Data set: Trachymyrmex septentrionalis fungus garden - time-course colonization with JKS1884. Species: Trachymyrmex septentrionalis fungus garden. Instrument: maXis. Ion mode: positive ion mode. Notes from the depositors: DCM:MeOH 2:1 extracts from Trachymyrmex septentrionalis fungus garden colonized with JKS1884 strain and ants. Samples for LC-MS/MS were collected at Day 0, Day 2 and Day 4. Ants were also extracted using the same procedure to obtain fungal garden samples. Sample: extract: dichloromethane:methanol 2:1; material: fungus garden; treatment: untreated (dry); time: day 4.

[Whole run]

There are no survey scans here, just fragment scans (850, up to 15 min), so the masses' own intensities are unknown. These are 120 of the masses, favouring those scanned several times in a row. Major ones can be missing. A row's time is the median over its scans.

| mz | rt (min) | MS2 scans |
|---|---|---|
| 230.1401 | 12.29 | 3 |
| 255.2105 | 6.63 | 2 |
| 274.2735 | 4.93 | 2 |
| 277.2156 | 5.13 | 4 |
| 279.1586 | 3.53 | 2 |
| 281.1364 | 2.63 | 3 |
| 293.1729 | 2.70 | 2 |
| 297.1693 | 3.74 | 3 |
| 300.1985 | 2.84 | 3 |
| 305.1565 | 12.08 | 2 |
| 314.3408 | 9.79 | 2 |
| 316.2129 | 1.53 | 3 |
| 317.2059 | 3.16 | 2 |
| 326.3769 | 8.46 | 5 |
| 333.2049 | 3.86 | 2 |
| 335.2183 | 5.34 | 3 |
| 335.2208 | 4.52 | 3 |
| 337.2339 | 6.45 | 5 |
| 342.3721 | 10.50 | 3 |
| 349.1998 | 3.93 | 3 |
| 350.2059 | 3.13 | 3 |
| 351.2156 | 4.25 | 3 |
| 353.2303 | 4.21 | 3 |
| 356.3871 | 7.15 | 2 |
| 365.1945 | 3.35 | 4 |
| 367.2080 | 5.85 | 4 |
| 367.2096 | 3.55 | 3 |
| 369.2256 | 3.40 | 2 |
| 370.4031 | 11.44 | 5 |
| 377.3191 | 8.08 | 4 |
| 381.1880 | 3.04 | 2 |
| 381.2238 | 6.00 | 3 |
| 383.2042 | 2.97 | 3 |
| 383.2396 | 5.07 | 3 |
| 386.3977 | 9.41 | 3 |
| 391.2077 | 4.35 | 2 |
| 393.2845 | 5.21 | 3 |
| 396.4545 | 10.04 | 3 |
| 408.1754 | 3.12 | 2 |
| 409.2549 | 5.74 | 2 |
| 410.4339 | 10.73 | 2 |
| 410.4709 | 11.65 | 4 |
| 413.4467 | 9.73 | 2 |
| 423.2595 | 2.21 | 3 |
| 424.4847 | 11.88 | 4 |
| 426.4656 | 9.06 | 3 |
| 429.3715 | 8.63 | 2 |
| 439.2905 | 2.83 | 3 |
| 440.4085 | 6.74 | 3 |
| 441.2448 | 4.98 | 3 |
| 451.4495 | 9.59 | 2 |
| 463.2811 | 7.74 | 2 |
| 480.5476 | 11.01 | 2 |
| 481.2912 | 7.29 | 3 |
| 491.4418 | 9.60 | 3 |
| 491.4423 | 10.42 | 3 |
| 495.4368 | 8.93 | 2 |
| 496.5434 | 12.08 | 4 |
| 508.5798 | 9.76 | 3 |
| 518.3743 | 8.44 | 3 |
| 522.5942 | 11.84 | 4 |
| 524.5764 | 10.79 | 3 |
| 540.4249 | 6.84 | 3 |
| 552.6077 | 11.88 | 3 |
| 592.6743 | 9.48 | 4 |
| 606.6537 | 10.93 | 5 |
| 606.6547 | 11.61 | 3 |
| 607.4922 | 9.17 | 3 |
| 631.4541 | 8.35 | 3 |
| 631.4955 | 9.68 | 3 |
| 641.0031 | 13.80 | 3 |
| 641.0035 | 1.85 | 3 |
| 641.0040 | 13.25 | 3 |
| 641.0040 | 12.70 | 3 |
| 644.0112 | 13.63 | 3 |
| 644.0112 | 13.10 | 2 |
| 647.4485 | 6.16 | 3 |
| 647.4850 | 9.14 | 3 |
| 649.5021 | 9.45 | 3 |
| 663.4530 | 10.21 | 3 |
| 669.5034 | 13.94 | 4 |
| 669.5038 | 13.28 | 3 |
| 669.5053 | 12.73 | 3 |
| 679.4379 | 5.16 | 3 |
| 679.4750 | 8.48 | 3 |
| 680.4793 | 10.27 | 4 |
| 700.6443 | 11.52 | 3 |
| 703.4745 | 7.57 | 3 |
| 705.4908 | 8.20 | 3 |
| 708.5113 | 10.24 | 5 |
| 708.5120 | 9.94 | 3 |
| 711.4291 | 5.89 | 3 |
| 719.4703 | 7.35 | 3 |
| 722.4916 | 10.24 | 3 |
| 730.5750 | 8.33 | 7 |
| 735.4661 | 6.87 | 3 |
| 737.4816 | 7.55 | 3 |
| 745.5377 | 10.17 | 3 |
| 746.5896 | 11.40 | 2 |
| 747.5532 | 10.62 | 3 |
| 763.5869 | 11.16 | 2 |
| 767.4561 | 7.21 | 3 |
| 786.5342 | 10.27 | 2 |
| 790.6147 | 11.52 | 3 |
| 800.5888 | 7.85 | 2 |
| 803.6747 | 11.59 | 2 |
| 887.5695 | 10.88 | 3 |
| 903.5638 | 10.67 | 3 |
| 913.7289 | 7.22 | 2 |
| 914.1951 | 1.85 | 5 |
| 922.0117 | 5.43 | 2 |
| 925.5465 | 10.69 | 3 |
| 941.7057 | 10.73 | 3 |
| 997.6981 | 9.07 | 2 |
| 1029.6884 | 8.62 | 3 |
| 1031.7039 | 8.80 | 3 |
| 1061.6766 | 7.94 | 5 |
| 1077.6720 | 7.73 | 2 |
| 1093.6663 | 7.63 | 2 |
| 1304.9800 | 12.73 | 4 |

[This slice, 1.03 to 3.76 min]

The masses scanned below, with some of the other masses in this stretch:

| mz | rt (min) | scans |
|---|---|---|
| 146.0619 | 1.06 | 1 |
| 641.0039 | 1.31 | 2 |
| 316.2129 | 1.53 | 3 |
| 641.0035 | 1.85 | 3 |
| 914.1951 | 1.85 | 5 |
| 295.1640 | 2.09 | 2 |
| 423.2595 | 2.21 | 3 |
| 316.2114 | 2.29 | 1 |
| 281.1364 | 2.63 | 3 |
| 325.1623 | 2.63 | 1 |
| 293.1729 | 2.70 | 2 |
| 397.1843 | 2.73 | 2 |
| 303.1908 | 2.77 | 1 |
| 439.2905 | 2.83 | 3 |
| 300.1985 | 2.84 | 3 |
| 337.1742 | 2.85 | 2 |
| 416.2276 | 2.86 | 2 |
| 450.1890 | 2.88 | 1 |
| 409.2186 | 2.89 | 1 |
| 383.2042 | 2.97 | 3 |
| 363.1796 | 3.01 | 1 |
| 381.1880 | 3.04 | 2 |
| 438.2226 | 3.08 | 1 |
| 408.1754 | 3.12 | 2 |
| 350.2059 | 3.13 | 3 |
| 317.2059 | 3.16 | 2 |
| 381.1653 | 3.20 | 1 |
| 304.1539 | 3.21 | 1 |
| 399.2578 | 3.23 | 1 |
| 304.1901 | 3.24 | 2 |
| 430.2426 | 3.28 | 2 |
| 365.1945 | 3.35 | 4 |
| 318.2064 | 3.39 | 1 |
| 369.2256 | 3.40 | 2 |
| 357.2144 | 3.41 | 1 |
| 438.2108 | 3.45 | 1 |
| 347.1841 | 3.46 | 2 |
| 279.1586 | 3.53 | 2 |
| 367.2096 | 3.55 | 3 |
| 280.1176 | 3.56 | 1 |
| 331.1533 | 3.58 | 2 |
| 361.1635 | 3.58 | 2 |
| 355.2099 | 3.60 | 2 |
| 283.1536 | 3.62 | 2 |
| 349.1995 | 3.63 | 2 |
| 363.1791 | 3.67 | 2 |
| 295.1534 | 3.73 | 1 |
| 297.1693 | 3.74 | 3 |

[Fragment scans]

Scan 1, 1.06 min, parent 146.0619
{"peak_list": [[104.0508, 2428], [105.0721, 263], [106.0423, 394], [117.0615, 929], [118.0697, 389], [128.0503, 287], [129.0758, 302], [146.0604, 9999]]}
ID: Fragments: 128.0503 C9H6N+, 104.0508 C7H6N+. Tentative composition C9H8NO+. Estimated probability 0.81.

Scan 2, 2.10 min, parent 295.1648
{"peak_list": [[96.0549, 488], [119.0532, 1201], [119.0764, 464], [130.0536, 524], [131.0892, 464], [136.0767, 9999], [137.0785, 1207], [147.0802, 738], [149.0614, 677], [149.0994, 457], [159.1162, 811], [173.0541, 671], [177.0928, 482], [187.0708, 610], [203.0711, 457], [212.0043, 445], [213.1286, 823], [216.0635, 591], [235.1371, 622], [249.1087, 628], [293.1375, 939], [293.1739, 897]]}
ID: Assigned product ions: 149.0614 C9H9O2+, 147.0802 C10H11O+, 136.0767 C8H10NO+. Ion C15H23N2O4+, likely [M+H]+ of C15H22N2O4; structure open. Estimated probability 0.93.

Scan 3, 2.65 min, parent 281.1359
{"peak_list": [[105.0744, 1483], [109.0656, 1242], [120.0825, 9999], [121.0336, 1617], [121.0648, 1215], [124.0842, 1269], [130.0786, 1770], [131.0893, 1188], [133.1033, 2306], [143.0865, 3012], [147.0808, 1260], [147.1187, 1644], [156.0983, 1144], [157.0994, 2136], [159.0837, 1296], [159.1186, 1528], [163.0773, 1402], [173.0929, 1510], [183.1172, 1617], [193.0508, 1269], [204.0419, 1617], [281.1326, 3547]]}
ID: Fragments with one fitting formula: 143.0865 C11H11+. Formula: undetermined. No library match.

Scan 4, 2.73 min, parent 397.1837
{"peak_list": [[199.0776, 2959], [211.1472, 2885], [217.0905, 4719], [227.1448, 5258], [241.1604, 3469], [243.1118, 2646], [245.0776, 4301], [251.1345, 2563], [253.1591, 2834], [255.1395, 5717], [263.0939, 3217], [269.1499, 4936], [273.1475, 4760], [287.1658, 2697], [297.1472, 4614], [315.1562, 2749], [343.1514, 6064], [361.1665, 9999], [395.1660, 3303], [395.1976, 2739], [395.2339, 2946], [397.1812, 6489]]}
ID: Losses from the precursor: 2 H2O to 361.1665. Formula: undetermined. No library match.

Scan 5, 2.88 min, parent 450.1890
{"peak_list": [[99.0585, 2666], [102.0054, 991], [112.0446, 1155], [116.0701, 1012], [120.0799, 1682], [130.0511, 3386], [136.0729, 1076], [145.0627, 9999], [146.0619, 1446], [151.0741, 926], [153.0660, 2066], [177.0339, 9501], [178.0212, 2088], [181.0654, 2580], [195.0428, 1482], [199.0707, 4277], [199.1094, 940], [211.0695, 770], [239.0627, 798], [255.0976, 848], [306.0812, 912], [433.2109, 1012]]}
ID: Assigned product ions: 153.0660 C7H9N2O2+, 146.0619 C9H8NO+, 130.0511 C5H8NO3+. Ion C18H32N3O8S+, likely [M+H]+ of C18H31N3O8S; structure open. Estimated probability 0.92.

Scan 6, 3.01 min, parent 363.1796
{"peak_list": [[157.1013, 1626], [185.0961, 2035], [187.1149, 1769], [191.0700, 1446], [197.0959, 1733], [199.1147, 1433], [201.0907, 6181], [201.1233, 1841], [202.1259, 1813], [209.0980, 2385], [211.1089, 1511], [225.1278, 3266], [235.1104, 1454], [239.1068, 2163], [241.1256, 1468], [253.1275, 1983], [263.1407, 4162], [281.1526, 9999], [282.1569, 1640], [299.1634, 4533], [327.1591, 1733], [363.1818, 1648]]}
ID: Peaks explained: 225.1278 C16H17O+, 201.0907 C13H13O2+, 185.0961 C13H13O+. Ion C20H27O6+, likely [M+H]+ of C20H26O6; structure open.

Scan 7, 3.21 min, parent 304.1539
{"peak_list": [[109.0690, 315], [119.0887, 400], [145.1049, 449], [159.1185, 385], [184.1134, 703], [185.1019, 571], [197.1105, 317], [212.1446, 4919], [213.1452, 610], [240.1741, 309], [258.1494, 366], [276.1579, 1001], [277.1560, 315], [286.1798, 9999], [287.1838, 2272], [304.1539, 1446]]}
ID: Assigned ions: 212.1446 C15H18N+, 184.1134 C13H14N+. Tentative composition C17H22NO4+. Some main peaks are unassigned, so the spectrum may be mixed.

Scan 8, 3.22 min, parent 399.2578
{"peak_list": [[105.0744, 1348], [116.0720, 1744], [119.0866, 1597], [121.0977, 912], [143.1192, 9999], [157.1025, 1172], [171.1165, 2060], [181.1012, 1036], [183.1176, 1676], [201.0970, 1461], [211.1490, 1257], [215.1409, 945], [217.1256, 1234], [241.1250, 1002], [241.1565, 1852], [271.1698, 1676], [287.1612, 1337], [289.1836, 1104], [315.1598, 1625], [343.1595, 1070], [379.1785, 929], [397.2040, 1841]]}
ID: Tentative composition C19H35N4O5+. A better scan would help confirm this. Estimated probability 0.81.

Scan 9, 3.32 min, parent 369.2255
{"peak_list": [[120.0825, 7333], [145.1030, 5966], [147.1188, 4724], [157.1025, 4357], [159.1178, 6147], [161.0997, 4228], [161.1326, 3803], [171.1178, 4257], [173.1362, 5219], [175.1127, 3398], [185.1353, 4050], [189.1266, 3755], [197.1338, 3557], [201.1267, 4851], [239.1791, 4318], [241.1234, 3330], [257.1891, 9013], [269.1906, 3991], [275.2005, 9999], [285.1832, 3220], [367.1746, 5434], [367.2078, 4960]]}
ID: Fragments with one fitting formula: 171.1178 C13H15+, 161.1326 C12H17+, 159.1178 C12H15+, 157.1025 C12H13+, 145.1030 C11H13+. Formula: undetermined. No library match.

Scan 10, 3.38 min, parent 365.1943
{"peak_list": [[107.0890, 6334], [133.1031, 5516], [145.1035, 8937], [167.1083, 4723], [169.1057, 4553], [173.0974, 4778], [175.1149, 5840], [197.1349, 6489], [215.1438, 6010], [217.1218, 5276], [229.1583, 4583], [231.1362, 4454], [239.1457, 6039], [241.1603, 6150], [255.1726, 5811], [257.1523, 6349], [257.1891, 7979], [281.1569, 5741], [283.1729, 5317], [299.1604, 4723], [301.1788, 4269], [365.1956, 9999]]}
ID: Ion formula C20H29O6+; adduct and structure open. A better scan would help confirm this.

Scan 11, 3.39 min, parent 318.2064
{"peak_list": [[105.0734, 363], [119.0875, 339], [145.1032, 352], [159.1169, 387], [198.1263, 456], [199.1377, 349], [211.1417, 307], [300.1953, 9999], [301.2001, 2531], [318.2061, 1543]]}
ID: Tentative composition C19H28NO3+. A better scan would help confirm this. Estimated probability 0.79.

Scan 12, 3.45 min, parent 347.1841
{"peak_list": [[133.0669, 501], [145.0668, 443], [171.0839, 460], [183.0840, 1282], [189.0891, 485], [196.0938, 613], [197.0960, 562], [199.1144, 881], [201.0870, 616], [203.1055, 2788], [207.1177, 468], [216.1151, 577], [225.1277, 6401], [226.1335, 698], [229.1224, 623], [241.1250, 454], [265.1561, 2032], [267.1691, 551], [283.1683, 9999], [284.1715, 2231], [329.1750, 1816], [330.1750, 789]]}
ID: Losses from the precursor: H2O to 329.1750. Ion formula C20H27O5+; adduct and structure open. A better scan would help confirm this.

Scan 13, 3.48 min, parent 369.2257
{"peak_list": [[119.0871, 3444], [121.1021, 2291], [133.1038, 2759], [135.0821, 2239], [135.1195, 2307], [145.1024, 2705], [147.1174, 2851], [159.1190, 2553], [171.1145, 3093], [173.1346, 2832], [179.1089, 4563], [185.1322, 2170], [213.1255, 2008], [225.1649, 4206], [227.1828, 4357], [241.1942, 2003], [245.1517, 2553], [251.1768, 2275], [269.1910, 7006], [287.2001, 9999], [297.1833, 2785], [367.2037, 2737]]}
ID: Tentative composition C20H33O6+. Another ion of the same compound would help confirm this.

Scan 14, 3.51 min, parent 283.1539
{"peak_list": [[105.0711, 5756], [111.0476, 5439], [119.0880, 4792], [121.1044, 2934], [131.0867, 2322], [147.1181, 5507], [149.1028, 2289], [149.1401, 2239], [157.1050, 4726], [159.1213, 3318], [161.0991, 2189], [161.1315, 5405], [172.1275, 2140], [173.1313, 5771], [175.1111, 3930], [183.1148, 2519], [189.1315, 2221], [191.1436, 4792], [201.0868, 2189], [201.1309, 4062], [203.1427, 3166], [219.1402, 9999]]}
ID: Losses from the precursor: CH2O2 + H2O to 219.1402. Fragments: 219.1402 C14H19O2+, 203.1427 C14H19O+, 191.1436 C13H19O+, 147.1181 C11H15+, 131.0867 C10H11+, 105.0711 C8H9+. Ion C15H23O5+, likely [M+H]+ of C15H22O5; structure open. Some main peaks are unassigned, so the spectrum may be mixed.

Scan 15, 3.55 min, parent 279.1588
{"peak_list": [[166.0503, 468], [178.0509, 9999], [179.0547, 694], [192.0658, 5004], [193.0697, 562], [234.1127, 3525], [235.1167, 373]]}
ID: Ion formula C16H23O4+; adduct and structure open. A better scan would help confirm this. Some main peaks are unassigned, so the spectrum may be mixed.

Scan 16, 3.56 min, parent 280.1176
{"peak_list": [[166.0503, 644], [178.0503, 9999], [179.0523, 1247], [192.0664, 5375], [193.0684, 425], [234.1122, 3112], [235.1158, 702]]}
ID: Fragments: 192.0664 C10H10NO3+, 178.0503 C9H8NO3+. Ion C14H18NO5+, likely [M+H]+ of C14H17NO5; structure open. Estimated probability 1.00.
Structure candidates for C14H17NO5 [M+H]+, most likely first:
CC(C)CC(C(=O)O)N1Cc2c(O)cc(O)cc2C1=O (in silico) (0.22)
other (0.78)

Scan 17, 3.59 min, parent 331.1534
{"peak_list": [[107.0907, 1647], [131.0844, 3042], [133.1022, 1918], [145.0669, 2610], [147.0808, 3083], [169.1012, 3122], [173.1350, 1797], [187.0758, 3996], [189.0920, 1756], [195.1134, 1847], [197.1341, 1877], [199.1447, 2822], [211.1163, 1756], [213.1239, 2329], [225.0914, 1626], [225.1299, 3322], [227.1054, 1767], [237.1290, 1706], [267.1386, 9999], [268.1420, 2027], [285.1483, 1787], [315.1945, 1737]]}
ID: Losses from the precursor: CH2O2 + H2O to 267.1386, C6H10O5 to 169.1012. Assigned product ions: 267.1386 C18H19O2+, 225.1299 C16H17O+, 187.0758 C12H11O2+, 169.1012 C13H13+, 147.0808 C10H11O+, 133.1022 C10H13+. Ion C19H23O5+, likely [M+H]+ of C19H22O5; structure open.

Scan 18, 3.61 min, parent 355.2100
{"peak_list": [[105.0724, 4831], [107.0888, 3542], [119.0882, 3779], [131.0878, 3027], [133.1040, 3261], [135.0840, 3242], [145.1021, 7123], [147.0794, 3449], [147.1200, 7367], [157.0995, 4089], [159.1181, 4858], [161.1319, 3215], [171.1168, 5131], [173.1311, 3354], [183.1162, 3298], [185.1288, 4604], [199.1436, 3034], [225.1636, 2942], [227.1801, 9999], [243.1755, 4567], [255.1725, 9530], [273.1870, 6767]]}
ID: Tentative composition C19H31O6+. A better scan would help confirm this.

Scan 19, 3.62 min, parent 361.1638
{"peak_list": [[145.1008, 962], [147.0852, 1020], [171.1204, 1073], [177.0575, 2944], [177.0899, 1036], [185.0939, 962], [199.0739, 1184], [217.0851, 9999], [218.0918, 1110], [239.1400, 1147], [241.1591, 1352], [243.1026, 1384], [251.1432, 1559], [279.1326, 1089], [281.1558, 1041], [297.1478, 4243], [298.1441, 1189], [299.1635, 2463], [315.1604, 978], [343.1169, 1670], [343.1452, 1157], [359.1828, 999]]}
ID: Tentative composition C20H25O6+. A better scan would help confirm this.

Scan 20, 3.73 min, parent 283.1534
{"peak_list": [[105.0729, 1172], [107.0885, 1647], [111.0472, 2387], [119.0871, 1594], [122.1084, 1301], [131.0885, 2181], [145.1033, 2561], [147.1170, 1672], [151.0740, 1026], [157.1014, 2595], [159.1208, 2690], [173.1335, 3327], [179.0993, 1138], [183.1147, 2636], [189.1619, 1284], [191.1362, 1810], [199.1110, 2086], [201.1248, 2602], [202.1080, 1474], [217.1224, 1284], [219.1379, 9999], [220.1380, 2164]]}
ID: Losses from the precursor: CH2O2 + H2O to 219.1379. Assigned product ions: 219.1379 C14H19O2+, 173.1335 C13H17+. Ion C15H23O5+, likely [M+H]+ of C15H22O5; structure open.

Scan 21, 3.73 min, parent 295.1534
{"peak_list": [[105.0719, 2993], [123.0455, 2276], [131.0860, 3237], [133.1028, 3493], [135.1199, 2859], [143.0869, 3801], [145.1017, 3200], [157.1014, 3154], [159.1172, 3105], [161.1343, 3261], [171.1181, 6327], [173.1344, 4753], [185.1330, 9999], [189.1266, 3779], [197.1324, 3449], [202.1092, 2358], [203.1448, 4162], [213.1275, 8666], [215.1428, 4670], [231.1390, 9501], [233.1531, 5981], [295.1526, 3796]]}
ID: Assigned product ions: 231.1390 C15H19O2+, 215.1428 C15H19O+, 213.1275 C15H17O+, 185.1330 C14H17+, 173.1344 C13H17+, 171.1181 C13H15+. Ion C16H23O5+, likely [M+H]+ of C16H22O5; structure open. Estimated probability 0.94.
Structure candidates for C16H22O5 [M+H]+, most likely first:
Oidiolactone e, CC1(C(=O)O)CCCC2(C)C3CC(=O)OCC3(O)C=CC12 (0.07)
Oidiolactone F, CC1(C(=O)O)CCCC2(C)C1CC=C1COC(=O)CC12O (0.04)
other (0.89)

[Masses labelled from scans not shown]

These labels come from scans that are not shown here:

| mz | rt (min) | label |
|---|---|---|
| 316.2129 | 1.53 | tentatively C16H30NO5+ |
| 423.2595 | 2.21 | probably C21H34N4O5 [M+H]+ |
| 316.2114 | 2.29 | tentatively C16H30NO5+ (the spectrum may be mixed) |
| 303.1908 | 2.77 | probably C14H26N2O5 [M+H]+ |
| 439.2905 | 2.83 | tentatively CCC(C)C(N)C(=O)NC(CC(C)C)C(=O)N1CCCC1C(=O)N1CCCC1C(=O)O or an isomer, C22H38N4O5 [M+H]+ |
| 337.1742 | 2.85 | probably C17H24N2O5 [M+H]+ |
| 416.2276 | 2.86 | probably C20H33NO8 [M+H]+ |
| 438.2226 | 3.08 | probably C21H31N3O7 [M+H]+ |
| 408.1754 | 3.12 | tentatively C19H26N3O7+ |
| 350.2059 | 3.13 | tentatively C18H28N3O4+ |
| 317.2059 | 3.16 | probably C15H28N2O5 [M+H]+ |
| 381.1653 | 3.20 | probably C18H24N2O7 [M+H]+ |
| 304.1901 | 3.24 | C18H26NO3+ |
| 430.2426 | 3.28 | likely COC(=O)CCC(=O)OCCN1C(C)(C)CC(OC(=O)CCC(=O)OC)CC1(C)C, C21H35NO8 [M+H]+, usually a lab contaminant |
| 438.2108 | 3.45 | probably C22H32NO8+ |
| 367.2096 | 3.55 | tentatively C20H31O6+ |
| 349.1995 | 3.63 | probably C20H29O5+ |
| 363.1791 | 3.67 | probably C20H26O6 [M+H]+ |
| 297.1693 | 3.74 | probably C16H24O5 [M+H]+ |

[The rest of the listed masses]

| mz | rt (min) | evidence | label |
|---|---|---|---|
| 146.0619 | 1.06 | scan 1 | tentatively C9H8NO+ |
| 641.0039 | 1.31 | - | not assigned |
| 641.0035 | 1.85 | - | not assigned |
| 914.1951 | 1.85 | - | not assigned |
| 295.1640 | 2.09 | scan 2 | probably C15H22N2O4 [M+H]+ |
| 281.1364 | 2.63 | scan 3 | not assigned |
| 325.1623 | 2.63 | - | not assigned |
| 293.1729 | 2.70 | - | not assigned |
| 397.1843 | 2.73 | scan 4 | not assigned |
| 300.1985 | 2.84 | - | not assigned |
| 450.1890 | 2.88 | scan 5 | probably C18H31N3O8S [M+H]+ |
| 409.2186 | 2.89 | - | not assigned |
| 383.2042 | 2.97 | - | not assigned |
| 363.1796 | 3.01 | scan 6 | probably C20H26O6 [M+H]+ |
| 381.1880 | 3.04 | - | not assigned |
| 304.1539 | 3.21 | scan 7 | tentatively C17H22NO4+ (the spectrum may be mixed) |
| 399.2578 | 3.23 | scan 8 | tentatively C19H35N4O5+ |
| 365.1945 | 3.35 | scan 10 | probably C20H29O6+ |
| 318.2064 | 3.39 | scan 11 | tentatively C19H28NO3+ |
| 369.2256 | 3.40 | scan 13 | tentatively C20H33O6+ |
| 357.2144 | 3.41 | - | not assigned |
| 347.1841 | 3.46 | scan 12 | probably C20H27O5+ |
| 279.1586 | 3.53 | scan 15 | probably C16H23O4+ (the spectrum may be mixed) |
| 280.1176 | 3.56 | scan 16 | probably C14H17NO5 [M+H]+ |
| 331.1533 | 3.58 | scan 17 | probably C19H22O5 [M+H]+ |
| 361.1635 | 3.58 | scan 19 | tentatively C20H25O6+ |
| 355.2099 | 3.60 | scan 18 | tentatively C19H31O6+ |
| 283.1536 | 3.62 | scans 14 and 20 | probably C15H22O5 [M+H]+ (the spectrum may be mixed) |
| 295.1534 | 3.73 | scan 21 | probably C16H22O5 [M+H]+ |